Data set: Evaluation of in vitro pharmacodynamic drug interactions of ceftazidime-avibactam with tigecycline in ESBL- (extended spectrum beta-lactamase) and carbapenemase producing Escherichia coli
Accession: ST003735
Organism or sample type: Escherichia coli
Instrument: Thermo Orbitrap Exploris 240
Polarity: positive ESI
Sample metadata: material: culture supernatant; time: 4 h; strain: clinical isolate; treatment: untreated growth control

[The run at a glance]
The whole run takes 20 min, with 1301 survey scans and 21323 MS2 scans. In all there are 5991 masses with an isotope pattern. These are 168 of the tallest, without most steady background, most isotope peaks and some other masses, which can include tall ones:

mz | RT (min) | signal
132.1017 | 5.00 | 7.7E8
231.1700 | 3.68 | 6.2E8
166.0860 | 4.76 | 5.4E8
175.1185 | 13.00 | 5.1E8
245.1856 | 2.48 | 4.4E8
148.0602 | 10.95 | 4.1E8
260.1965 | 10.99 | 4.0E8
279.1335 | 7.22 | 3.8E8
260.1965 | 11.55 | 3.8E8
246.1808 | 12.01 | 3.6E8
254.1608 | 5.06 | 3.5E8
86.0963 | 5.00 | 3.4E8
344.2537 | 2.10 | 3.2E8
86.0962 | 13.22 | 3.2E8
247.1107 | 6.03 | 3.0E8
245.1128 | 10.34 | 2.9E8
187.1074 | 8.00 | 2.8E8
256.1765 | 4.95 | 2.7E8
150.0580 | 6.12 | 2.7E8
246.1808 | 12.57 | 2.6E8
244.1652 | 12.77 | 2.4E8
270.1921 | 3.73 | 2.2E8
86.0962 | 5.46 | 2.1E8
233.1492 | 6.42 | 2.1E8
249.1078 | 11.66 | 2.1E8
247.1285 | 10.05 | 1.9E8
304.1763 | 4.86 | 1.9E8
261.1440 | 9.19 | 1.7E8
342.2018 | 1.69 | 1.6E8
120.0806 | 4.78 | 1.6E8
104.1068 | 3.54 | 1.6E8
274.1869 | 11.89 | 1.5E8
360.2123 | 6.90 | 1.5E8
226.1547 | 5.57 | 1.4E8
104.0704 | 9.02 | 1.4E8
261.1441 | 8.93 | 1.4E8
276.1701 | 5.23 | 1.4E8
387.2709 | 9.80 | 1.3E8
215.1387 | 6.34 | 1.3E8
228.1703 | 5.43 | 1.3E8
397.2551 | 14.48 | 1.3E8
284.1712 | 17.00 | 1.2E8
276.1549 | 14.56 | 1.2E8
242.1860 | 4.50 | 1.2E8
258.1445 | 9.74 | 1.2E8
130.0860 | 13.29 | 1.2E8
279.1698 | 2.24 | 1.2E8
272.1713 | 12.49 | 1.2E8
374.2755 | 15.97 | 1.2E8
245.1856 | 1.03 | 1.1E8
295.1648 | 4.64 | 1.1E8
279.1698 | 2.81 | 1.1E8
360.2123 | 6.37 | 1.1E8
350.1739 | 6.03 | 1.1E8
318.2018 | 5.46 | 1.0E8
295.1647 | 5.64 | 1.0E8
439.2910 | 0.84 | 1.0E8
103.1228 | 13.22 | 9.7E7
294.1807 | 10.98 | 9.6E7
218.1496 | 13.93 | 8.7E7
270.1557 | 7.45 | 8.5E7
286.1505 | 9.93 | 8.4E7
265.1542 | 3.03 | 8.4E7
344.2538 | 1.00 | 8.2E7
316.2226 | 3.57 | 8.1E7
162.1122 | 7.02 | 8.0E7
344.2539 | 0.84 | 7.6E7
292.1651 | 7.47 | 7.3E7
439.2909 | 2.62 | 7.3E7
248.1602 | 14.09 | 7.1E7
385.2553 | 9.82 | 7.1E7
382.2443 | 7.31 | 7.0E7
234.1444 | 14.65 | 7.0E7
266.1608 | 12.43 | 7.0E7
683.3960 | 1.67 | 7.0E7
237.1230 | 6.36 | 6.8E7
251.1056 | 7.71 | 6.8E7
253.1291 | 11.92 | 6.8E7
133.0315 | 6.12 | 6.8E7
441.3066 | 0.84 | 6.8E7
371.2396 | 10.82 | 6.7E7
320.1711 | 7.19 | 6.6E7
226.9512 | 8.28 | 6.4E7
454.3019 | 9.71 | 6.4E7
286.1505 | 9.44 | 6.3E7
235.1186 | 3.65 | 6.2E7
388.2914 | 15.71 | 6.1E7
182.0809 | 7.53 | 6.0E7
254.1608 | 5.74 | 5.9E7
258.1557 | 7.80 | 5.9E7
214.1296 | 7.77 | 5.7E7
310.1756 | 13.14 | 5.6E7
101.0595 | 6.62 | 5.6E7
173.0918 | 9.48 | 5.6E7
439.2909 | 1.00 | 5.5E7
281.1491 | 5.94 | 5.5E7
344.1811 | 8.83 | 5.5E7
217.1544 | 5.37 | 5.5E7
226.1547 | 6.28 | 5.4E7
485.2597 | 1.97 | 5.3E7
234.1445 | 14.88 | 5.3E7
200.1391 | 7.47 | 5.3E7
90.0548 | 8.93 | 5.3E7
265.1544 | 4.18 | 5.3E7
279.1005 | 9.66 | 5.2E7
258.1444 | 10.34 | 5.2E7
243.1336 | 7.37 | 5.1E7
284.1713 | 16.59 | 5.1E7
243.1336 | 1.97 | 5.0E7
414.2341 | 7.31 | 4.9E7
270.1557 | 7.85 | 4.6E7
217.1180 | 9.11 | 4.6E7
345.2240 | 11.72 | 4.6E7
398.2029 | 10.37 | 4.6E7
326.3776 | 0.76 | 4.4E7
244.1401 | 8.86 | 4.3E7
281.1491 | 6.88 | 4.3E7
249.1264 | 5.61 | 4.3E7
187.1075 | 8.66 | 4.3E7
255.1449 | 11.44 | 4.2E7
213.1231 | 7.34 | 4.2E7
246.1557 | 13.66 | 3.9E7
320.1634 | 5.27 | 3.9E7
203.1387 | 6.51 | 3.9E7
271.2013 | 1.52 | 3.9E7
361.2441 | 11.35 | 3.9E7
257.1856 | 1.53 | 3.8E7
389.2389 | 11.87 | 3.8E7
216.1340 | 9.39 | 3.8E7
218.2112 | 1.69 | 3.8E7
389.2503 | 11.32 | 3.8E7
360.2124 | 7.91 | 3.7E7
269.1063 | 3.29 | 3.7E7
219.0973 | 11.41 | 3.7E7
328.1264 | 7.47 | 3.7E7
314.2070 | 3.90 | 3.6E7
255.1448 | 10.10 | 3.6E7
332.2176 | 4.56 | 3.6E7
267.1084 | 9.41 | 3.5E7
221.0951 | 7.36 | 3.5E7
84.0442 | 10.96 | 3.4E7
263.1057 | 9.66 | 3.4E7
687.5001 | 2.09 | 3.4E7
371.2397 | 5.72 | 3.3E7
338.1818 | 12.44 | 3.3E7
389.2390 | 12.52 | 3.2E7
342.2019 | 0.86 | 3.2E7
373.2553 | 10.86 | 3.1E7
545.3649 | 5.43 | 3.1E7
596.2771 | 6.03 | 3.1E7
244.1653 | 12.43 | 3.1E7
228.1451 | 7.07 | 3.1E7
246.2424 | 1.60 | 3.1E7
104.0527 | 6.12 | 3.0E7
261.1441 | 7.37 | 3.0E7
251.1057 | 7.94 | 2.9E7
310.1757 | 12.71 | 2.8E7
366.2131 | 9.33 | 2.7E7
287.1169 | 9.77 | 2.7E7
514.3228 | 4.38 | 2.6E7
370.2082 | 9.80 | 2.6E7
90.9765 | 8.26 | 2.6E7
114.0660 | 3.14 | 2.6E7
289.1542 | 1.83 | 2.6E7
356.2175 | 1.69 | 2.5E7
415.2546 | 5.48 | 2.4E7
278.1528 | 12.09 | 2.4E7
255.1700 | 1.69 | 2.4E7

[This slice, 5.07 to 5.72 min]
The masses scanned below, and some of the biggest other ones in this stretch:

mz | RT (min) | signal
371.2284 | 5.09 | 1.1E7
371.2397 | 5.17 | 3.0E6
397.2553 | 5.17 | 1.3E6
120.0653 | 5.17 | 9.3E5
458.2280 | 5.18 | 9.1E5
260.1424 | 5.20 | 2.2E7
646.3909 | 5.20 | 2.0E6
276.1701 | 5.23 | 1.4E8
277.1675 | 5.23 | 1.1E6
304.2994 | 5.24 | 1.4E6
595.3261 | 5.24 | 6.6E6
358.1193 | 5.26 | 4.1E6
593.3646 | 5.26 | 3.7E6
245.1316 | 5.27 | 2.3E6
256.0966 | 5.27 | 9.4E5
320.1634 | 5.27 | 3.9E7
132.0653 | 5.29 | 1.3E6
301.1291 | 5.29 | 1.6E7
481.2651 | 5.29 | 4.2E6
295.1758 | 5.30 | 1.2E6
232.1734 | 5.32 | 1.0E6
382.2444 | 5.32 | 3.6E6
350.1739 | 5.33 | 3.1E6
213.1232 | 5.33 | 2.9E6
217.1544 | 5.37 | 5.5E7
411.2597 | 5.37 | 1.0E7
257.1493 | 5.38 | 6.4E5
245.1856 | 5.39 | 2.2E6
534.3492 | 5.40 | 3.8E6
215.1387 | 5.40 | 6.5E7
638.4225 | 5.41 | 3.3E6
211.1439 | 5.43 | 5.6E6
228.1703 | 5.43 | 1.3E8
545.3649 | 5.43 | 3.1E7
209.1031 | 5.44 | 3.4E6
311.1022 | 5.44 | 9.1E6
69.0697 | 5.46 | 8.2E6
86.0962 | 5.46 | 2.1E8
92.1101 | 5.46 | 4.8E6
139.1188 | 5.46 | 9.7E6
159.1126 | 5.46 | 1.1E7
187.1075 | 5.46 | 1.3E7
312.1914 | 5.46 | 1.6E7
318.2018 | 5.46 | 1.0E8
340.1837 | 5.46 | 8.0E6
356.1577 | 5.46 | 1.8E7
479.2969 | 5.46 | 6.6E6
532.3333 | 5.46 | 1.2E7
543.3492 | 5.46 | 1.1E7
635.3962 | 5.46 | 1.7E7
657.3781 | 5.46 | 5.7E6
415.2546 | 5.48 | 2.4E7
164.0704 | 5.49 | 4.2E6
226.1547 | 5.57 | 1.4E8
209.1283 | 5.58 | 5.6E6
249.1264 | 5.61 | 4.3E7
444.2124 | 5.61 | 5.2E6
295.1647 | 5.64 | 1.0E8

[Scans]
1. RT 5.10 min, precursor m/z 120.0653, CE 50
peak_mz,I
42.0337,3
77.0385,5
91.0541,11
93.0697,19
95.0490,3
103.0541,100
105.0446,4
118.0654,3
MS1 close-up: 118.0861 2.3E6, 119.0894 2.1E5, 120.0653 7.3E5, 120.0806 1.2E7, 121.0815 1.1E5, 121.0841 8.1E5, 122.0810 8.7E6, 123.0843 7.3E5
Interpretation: Ion formula C4H10NO3+; adduct and structure open. The spectrum may be mixed.

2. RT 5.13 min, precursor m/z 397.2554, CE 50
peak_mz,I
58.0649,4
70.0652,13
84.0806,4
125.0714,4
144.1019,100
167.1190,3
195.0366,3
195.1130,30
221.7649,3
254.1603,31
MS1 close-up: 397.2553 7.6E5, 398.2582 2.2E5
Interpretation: Ion formula probably C18H33N6O4+.
Fragment ions:
m/z 70.0652 C4H8N+
m/z 144.1019 C7H14NO2+
m/z 195.1130 C10H15N2O2+
m/z 254.1603 C11H20N5O2+

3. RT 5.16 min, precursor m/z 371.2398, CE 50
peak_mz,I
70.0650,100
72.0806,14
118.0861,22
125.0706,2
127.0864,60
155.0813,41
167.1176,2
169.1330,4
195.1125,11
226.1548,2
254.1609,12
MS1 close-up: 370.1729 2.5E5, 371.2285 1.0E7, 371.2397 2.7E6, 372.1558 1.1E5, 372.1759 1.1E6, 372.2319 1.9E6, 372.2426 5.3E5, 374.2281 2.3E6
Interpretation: Formula candidates: C16H31N6O4+ 0.61. If right, neutral C16H30N6O4, [M+H]+. Under C16H31N6O4+: fragments: 254.1609 C11H20N5O2+, 195.1125 C10H15N2O2+, 155.0813 C7H11N2O2+, 127.0864 C6H11N2O+, 118.0861 C5H12NO2+, 72.0806 C4H10N+, 70.0650 C4H8N+. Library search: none. The spectrum may be mixed.

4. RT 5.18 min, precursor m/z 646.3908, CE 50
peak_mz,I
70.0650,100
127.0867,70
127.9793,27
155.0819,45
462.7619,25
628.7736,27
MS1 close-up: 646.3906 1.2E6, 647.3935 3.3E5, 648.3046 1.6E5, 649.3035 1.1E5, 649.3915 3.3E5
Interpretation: Likely formula C32H51N7O7 ([M+H]+, ion C32H52N7O7+). A better scan would help confirm this.
Fragment ions:
m/z 70.0650 C4H8N+
m/z 127.0867 C6H11N2O+
m/z 155.0819 C7H11N2O2+

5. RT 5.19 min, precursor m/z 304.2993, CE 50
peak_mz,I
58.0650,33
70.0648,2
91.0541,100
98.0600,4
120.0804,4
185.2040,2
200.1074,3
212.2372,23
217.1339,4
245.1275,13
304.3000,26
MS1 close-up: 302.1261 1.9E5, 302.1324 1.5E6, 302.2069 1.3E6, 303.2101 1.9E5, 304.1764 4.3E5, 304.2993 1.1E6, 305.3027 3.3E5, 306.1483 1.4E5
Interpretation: [M]+ of C21H38N: Benzododecinium, CCCCCCCCCCCC[N+](C)(C)Cc1ccccc1, or an isomer much like it.
Fragment ions:
m/z 58.0650 C3H8N+
m/z 91.0541 C7H7+
m/z 212.2372 C14H30N+
m/z 304.3000 C21H38N+ (precursor)

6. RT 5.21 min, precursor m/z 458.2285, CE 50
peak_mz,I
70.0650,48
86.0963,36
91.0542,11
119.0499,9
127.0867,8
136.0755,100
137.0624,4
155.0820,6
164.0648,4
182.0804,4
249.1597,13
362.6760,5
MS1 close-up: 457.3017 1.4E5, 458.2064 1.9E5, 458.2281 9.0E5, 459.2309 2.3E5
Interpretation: Likely formula C24H31N3O6 ([M+H]+, ion C24H32N3O6+).
Candidates for C24H31N3O6 [M+H]+, with the chance of each:
Tyr-Tyr-Leu, CC(C)CC(NC(=O)C(Cc1ccc(O)cc1)NC(=O)C(N)Cc1ccc(O)cc1)C(=O)O (6%)
Tyr-Leu-Tyr, CC(C)CC(NC(=O)C(N)Cc1ccc(O)cc1)C(=O)NC(Cc1ccc(O)cc1)C(=O)O (4%)
Tyr-Tyr-Ile, CCC(C)C(NC(=O)C(Cc1ccc(O)cc1)NC(=O)C(N)Cc1ccc(O)cc1)C(=O)O (3%)
something else (87%)
Fragment ions:
m/z 70.0650 C4H8N+
m/z 86.0963 C5H12N+
m/z 91.0542 C7H7+
m/z 119.0499 C8H7O+
m/z 127.0867 C6H11N2O+
m/z 136.0755 C8H10NO+
m/z 155.0820 C7H11N2O2+
m/z 182.0804 C9H12NO3+
m/z 249.1597 C14H21N2O2+

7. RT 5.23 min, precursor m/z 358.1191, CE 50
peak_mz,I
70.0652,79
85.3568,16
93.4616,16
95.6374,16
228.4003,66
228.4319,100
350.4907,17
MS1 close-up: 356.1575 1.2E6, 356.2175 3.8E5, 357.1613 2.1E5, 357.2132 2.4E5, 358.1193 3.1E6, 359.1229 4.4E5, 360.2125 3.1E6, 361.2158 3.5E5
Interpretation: Ion formula C13H25KN3O4S+; adduct and structure open. Another ion of the same compound would help confirm this. Much of the strong signal is not assigned to this ion.

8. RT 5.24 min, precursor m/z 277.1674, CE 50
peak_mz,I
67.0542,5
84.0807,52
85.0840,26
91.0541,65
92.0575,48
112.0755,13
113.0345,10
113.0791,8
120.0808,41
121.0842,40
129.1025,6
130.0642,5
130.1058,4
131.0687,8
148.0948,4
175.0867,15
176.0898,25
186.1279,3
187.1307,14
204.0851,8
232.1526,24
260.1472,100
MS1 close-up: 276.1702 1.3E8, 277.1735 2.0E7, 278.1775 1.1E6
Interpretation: Low-mass fragments fit 129.1025 C6H13N2O+, 120.0808 C8H10N+, 113.0345 C4H5N2O2+, 112.0755 C6H10NO+, 91.0541 C7H7+, 84.0807 C5H10N+. Often a marker: 120.0808 (phenylalanine immonium), 91.0541 (benzyl or tropylium), 84.0807 (lysine or pipecolate immonium); isomers are possible. No formula scored well. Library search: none. The spectrum may be mixed.

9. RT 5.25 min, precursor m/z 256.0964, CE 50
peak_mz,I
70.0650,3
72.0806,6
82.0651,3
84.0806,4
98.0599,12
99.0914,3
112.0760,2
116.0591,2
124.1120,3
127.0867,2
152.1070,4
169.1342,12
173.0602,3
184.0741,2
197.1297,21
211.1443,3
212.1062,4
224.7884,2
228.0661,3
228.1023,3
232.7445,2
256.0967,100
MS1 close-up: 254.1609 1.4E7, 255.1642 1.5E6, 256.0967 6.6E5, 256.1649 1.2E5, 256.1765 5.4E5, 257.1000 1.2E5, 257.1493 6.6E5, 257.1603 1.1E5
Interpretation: Ion formula probably C15H14NO3+. The call may need more than this one scan. The spectrum may be mixed.

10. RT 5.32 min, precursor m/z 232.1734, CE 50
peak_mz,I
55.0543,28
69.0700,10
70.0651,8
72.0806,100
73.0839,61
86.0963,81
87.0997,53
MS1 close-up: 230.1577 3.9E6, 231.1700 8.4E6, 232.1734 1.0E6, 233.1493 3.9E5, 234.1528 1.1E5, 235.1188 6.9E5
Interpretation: Tentatively ValylIsoleucine, CCC(C)C(NC(=O)C(N)C(C)C)C(=O)O or a related isomer (C11H22N2O3, [M+H]+). Class: Carboxylic acids and derivatives. The selected precursor is its M+1 isotope peak.

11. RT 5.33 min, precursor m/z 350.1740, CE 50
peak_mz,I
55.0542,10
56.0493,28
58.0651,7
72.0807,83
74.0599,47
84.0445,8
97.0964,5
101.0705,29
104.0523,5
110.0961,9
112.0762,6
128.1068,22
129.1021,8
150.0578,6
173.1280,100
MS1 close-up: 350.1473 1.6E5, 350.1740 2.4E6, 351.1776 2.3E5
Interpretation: Tentatively Thr-Val-Met, CSCCC(NC(=O)C(NC(=O)C(N)C(C)O)C(C)C)C(=O)O or a related isomer (C14H27N3O5S, [M+H]+).
Fragment ions:
m/z 55.0542 C4H7+
m/z 56.0493 C3H6N+
m/z 58.0651 C3H8N+
m/z 72.0807 C4H10N+
m/z 74.0599 C3H8NO+
m/z 84.0445 C4H6NO+
m/z 101.0705 C4H9N2O+
m/z 104.0523 C4H10NS+
m/z 110.0961 C7H12N+
m/z 112.0762 C6H10NO+
m/z 128.1068 C7H14NO+
m/z 129.1021 C6H13N2O+
m/z 150.0578 C5H12NO2S+
m/z 173.1280 C8H17N2O2+

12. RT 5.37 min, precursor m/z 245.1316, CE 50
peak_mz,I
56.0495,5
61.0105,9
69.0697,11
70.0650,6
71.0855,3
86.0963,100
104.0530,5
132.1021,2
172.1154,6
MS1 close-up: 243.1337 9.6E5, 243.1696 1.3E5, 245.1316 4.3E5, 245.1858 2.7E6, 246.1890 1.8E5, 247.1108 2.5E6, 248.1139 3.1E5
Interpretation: Likely formula C11H20N2O2S ([M+H]+, ion C11H21N2O2S+). The spectrum may be mixed.
Candidates for C11H20N2O2S [M+H]+, with the chance of each:
3-butan-2-yl-6-(2-methylsulfanylethyl)piperazine-2,5-dione, CCC(C)C1NC(=O)C(CCSC)NC1=O (in silico) (8%)
cyclo(L-leucyl-methionyl), CSCCC1NC(=O)C(CC(C)C)NC1=O (5%)
something else (87%)
Fragment ions:
m/z 56.0495 C3H6N+
m/z 61.0105 C2H5S+
m/z 69.0697 C5H9+
m/z 70.0650 C4H8N+
m/z 86.0963 C5H12N+
m/z 104.0530 C4H10NS+
m/z 172.1154 C9H18NS+

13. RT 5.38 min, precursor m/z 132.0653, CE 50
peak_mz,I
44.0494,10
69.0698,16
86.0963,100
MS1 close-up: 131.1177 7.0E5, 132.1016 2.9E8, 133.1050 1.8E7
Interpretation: Ion formula C5H10NO3+; adduct and structure open. A better scan would help confirm this. Much of the strong signal is not assigned to this ion. The spectrum may be mixed.

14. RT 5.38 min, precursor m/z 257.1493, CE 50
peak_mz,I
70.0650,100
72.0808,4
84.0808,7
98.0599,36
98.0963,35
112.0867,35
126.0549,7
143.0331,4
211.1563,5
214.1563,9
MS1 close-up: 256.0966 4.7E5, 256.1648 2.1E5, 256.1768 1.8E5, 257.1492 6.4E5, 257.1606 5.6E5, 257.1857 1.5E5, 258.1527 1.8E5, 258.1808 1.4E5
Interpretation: Likely formula C12H20N2O4 ([M+H]+, ion C12H21N2O4+). The spectrum may be mixed.
Candidates for C12H20N2O4 [M+H]+, with the chance of each:
CCC(C)C(NC(=O)C1CCCN1C=O)C(=O)O (in silico) (8%)
CC(C)CC(NC(=O)C1CCCN1C=O)C(=O)O (in silico) (7%)
something else (85%)
Fragment ions:
m/z 70.0650 C4H8N+
m/z 84.0808 C5H10N+
m/z 98.0599 C5H8NO+
m/z 98.0963 C6H12N+
m/z 126.0549 C6H8NO2+

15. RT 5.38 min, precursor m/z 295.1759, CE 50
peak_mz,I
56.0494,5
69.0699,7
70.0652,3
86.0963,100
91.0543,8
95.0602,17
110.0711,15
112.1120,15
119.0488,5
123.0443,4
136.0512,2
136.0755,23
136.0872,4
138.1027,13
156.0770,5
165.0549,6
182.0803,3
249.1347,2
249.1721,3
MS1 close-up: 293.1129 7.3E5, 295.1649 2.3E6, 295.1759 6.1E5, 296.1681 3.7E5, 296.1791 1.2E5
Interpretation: Ion formula probably C14H23N4O3+. Another ion of the same compound would help confirm this. The spectrum may be mixed.
Fragment ions:
m/z 56.0494 C3H6N+
m/z 69.0699 C5H9+
m/z 86.0963 C5H12N+
m/z 91.0543 C7H7+
m/z 95.0602 C5H7N2+
m/z 110.0711 C5H8N3+
m/z 112.1120 C7H14N+
m/z 119.0488 C8H7O+
m/z 123.0443 C7H7O2+
m/z 136.0755 C8H10NO+
m/z 136.0872 C7H10N3+
m/z 138.1027 C7H12N3+
m/z 156.0770 C6H10N3O2+
m/z 165.0549 C9H9O3+

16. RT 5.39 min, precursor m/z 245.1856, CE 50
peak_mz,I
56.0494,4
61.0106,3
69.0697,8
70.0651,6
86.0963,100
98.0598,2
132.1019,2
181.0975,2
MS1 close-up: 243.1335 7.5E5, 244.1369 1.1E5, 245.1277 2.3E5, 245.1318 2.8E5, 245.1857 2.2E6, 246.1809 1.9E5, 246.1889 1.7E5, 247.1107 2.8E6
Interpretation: Tentatively H-Leu-Ile-OH, CCC(C)C(NC(=O)C(N)CC(C)C)C(=O)O or a related isomer (C12H24N2O3, [M+H]+). Class: Carboxylic acids and derivatives.
Fragment ions:
m/z 69.0697 C5H9+
m/z 70.0651 C4H8N+
m/z 86.0963 C5H12N+

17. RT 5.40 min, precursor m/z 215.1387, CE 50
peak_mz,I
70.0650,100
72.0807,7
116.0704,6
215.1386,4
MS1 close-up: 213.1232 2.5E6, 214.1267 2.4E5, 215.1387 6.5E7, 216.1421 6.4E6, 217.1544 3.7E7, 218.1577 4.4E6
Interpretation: [M+H]+ of C10H18N2O3; probably H-Pro-Val-OH, CC(C)C(NC(=O)C1CCCN1)C(=O)O or a near isomer.
Fragment ions:
m/z 70.0650 C4H8N+
m/z 72.0807 C4H10N+
m/z 116.0704 C5H10NO2+
m/z 215.1386 C10H19N2O3+ (precursor)

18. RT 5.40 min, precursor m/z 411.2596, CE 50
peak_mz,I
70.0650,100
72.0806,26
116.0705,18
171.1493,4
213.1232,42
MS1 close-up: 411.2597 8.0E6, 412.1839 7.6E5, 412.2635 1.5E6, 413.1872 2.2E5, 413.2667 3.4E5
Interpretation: Tentatively CC(C)C(N)C(=O)NC(C(=O)N1CCCC1C(=O)N1CCCC1C(=O)O)C(C)C or a related isomer (C20H34N4O5, [M+H]+).
Fragment ions:
m/z 70.0650 C4H8N+
m/z 72.0806 C4H10N+
m/z 116.0705 C5H10NO2+
m/z 213.1232 C10H17N2O3+

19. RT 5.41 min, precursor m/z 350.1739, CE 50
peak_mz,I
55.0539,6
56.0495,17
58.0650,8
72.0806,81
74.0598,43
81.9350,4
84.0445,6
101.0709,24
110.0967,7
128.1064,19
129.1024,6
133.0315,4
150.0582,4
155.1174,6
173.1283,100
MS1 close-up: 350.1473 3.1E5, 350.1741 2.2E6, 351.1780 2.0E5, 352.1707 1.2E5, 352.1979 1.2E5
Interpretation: Tentatively Thr-Val-Met, CSCCC(NC(=O)C(NC(=O)C(N)C(C)O)C(C)C)C(=O)O or a related isomer (C14H27N3O5S, [M+H]+).
Fragment ions:
m/z 55.0539 C4H7+
m/z 56.0495 C3H6N+
m/z 58.0650 C3H8N+
m/z 72.0806 C4H10N+
m/z 74.0598 C3H8NO+
m/z 84.0445 C4H6NO+
m/z 101.0709 C4H9N2O+
m/z 110.0967 C7H12N+
m/z 128.1064 C7H14NO+
m/z 129.1024 C6H13N2O+
m/z 133.0315 C5H9O2S+
m/z 150.0582 C5H12NO2S+
m/z 155.1174 C8H15N2O+
m/z 173.1283 C8H17N2O2+

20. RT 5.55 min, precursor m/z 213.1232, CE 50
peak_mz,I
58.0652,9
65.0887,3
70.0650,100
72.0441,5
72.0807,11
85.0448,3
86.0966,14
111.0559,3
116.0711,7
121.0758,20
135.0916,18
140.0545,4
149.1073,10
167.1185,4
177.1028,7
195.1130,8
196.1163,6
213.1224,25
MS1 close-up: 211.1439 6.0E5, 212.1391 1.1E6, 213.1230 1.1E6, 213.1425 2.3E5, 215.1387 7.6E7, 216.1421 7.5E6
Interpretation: Ion formula C10H17N2O3+; adduct and structure open. May be an in-source fragment.
Fragment ions:
m/z 58.0652 C3H8N+
m/z 70.0650 C4H8N+
m/z 72.0441 C3H6NO+
m/z 72.0807 C4H10N+
m/z 86.0966 C5H12N+
m/z 116.0711 C5H10NO2+
m/z 121.0758 C7H9N2+
m/z 135.0916 C8H11N2+
m/z 149.1073 C9H13N2+
m/z 177.1028 C10H13N2O+
m/z 195.1130 C10H15N2O2+
m/z 213.1224 C10H17N2O3+ (precursor)

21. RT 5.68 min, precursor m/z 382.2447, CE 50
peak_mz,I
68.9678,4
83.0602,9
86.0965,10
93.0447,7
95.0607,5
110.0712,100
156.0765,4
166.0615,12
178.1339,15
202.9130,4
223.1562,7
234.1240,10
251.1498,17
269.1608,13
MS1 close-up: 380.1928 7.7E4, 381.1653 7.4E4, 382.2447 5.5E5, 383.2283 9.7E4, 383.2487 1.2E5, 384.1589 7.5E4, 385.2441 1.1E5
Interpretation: Likely formula C18H31N5O4 ([M+H]+, ion C18H32N5O4+).
Candidates for C18H31N5O4 [M+H]+, with the chance of each:
CC(C)CC(N)C(=O)NC(Cc1cnc[nH]1)C(=O)NC(CC(C)C)C(=O)O (15%)
CCC(C)C(NC(=O)C(Cc1cnc[nH]1)NC(=O)C(N)CC(C)C)C(=O)O (9%)
CCC(C)C(N)C(=O)NC(Cc1cnc[nH]1)C(=O)NC(CC(C)C)C(=O)O (5%)
CCC(C)C(N)C(=O)NC(Cc1cnc[nH]1)C(=O)NC(C(=O)O)C(C)CC (4%)
something else (67%)
Fragment ions:
m/z 83.0602 C4H7N2+
m/z 86.0965 C5H12N+
m/z 93.0447 C5H5N2+
m/z 95.0607 C5H7N2+
m/z 110.0712 C5H8N3+
m/z 156.0765 C6H10N3O2+
m/z 166.0615 C7H8N3O2+
m/z 178.1339 C10H16N3+
m/z 234.1240 C12H16N3O2+
m/z 251.1498 C12H19N4O2+
m/z 269.1608 C12H21N4O3+

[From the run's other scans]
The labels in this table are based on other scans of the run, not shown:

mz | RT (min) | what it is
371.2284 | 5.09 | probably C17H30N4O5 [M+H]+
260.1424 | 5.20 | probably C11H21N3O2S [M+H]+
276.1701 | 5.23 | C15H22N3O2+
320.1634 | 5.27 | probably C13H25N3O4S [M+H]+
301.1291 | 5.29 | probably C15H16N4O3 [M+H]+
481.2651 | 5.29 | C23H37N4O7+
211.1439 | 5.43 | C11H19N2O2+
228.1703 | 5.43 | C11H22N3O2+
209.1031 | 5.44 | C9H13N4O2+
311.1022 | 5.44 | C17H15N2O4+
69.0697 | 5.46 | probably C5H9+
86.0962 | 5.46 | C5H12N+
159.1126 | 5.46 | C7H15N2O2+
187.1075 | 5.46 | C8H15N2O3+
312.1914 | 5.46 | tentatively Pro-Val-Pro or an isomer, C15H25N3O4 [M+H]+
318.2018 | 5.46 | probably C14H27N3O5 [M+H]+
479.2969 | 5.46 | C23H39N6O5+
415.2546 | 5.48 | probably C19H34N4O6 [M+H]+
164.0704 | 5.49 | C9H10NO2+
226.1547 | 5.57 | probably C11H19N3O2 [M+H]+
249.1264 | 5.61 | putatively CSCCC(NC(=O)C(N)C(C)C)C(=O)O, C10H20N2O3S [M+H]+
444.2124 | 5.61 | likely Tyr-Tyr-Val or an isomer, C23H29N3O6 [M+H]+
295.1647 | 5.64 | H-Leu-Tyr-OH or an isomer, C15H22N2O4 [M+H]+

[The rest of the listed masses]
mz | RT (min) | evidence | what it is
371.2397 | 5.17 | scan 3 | unassigned
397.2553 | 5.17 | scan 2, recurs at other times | tentatively C18H33N6O4+ (perhaps background, or a peak's tail)
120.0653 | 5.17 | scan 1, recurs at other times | probably C4H10NO3+ (the spectrum may be mixed) (perhaps background, or a peak's tail)
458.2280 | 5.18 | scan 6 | probably C24H31N3O6 [M+H]+
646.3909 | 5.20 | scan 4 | probably C32H51N7O7 [M+H]+
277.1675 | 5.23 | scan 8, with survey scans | probably an isotope peak of 276.1701
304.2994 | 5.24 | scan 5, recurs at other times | Benzododecinium or an isomer, C21H38N [M]+, usually a lab contaminant (perhaps background, or a peak's tail)
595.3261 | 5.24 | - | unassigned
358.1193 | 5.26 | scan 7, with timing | probably [M+K]+ of the molecule that gives 320.1634 (C13H25N3O4S)
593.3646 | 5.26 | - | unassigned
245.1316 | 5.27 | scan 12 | probably C11H20N2O2S [M+H]+ (the spectrum may be mixed)
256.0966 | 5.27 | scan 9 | tentatively C15H14NO3+ (the spectrum may be mixed)
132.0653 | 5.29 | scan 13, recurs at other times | probably C5H10NO3+ (the spectrum may be mixed) (perhaps background, or a peak's tail)
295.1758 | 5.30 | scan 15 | tentatively C14H23N4O3+ (the spectrum may be mixed)
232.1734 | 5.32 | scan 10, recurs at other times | perhaps an isotope peak of C11H23N2O3+ (perhaps background, or a peak's tail)
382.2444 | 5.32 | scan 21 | probably C18H31N5O4 [M+H]+
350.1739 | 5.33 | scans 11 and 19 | tentatively Thr-Val-Met or an isomer, C14H27N3O5S [M+H]+
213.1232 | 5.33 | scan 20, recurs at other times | C10H17N2O3+ (perhaps background, or a peak's tail)
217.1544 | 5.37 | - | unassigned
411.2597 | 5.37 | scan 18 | tentatively CC(C)C(N)C(=O)NC(C(=O)N1CCCC1C(=O)N1CCCC1C(=O)O)C(C)C or an isomer, C20H34N4O5 [M+H]+
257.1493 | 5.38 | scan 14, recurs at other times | probably C12H20N2O4 [M+H]+ (the spectrum may be mixed) (perhaps background, or a peak's tail)
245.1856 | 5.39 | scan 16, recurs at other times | tentatively H-Leu-Ile-OH or an isomer, C12H24N2O3 [M+H]+ (perhaps background, or a peak's tail)
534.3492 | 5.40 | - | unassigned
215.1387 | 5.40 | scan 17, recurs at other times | likely H-Pro-Val-OH or an isomer, C10H18N2O3 [M+H]+ (perhaps background, or a peak's tail)
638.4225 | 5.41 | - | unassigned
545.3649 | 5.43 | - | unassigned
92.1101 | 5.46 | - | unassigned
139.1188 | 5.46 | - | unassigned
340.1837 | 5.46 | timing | probably [M+Na]+ of the molecule that gives 318.2018 (C14H27N3O5)
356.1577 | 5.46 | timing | probably [M+K]+ of the molecule that gives 318.2018 (C14H27N3O5)
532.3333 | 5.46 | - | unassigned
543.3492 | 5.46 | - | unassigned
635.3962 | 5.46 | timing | probably [2M+H]+ of the molecule that gives 318.2018 (C14H27N3O5)
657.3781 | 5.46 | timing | probably [2M+Na]+ of the molecule that gives 318.2018 (C14H27N3O5)
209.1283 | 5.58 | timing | probably [M+H-NH3]+ of the molecule that gives 226.1547 (C11H19N3O2)

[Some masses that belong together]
- At 5.27 min, 2 masses probably come from one molecule, C13H25N3O4S: 320.1634 [M+H]+ and 358.1193 [M+K]+.
- At 5.46 min, 5 masses probably come from one molecule, C14H27N3O5: 318.2018 [M+H]+, 340.1837 [M+Na]+, 356.1577 [M+K]+, 635.3962 [2M+H]+ and 657.3781 [2M+Na]+.
- At 5.57 min, 2 masses probably come from one molecule, C11H19N3O2: 226.1547 [M+H]+ and 209.1283 [M+H-NH3]+.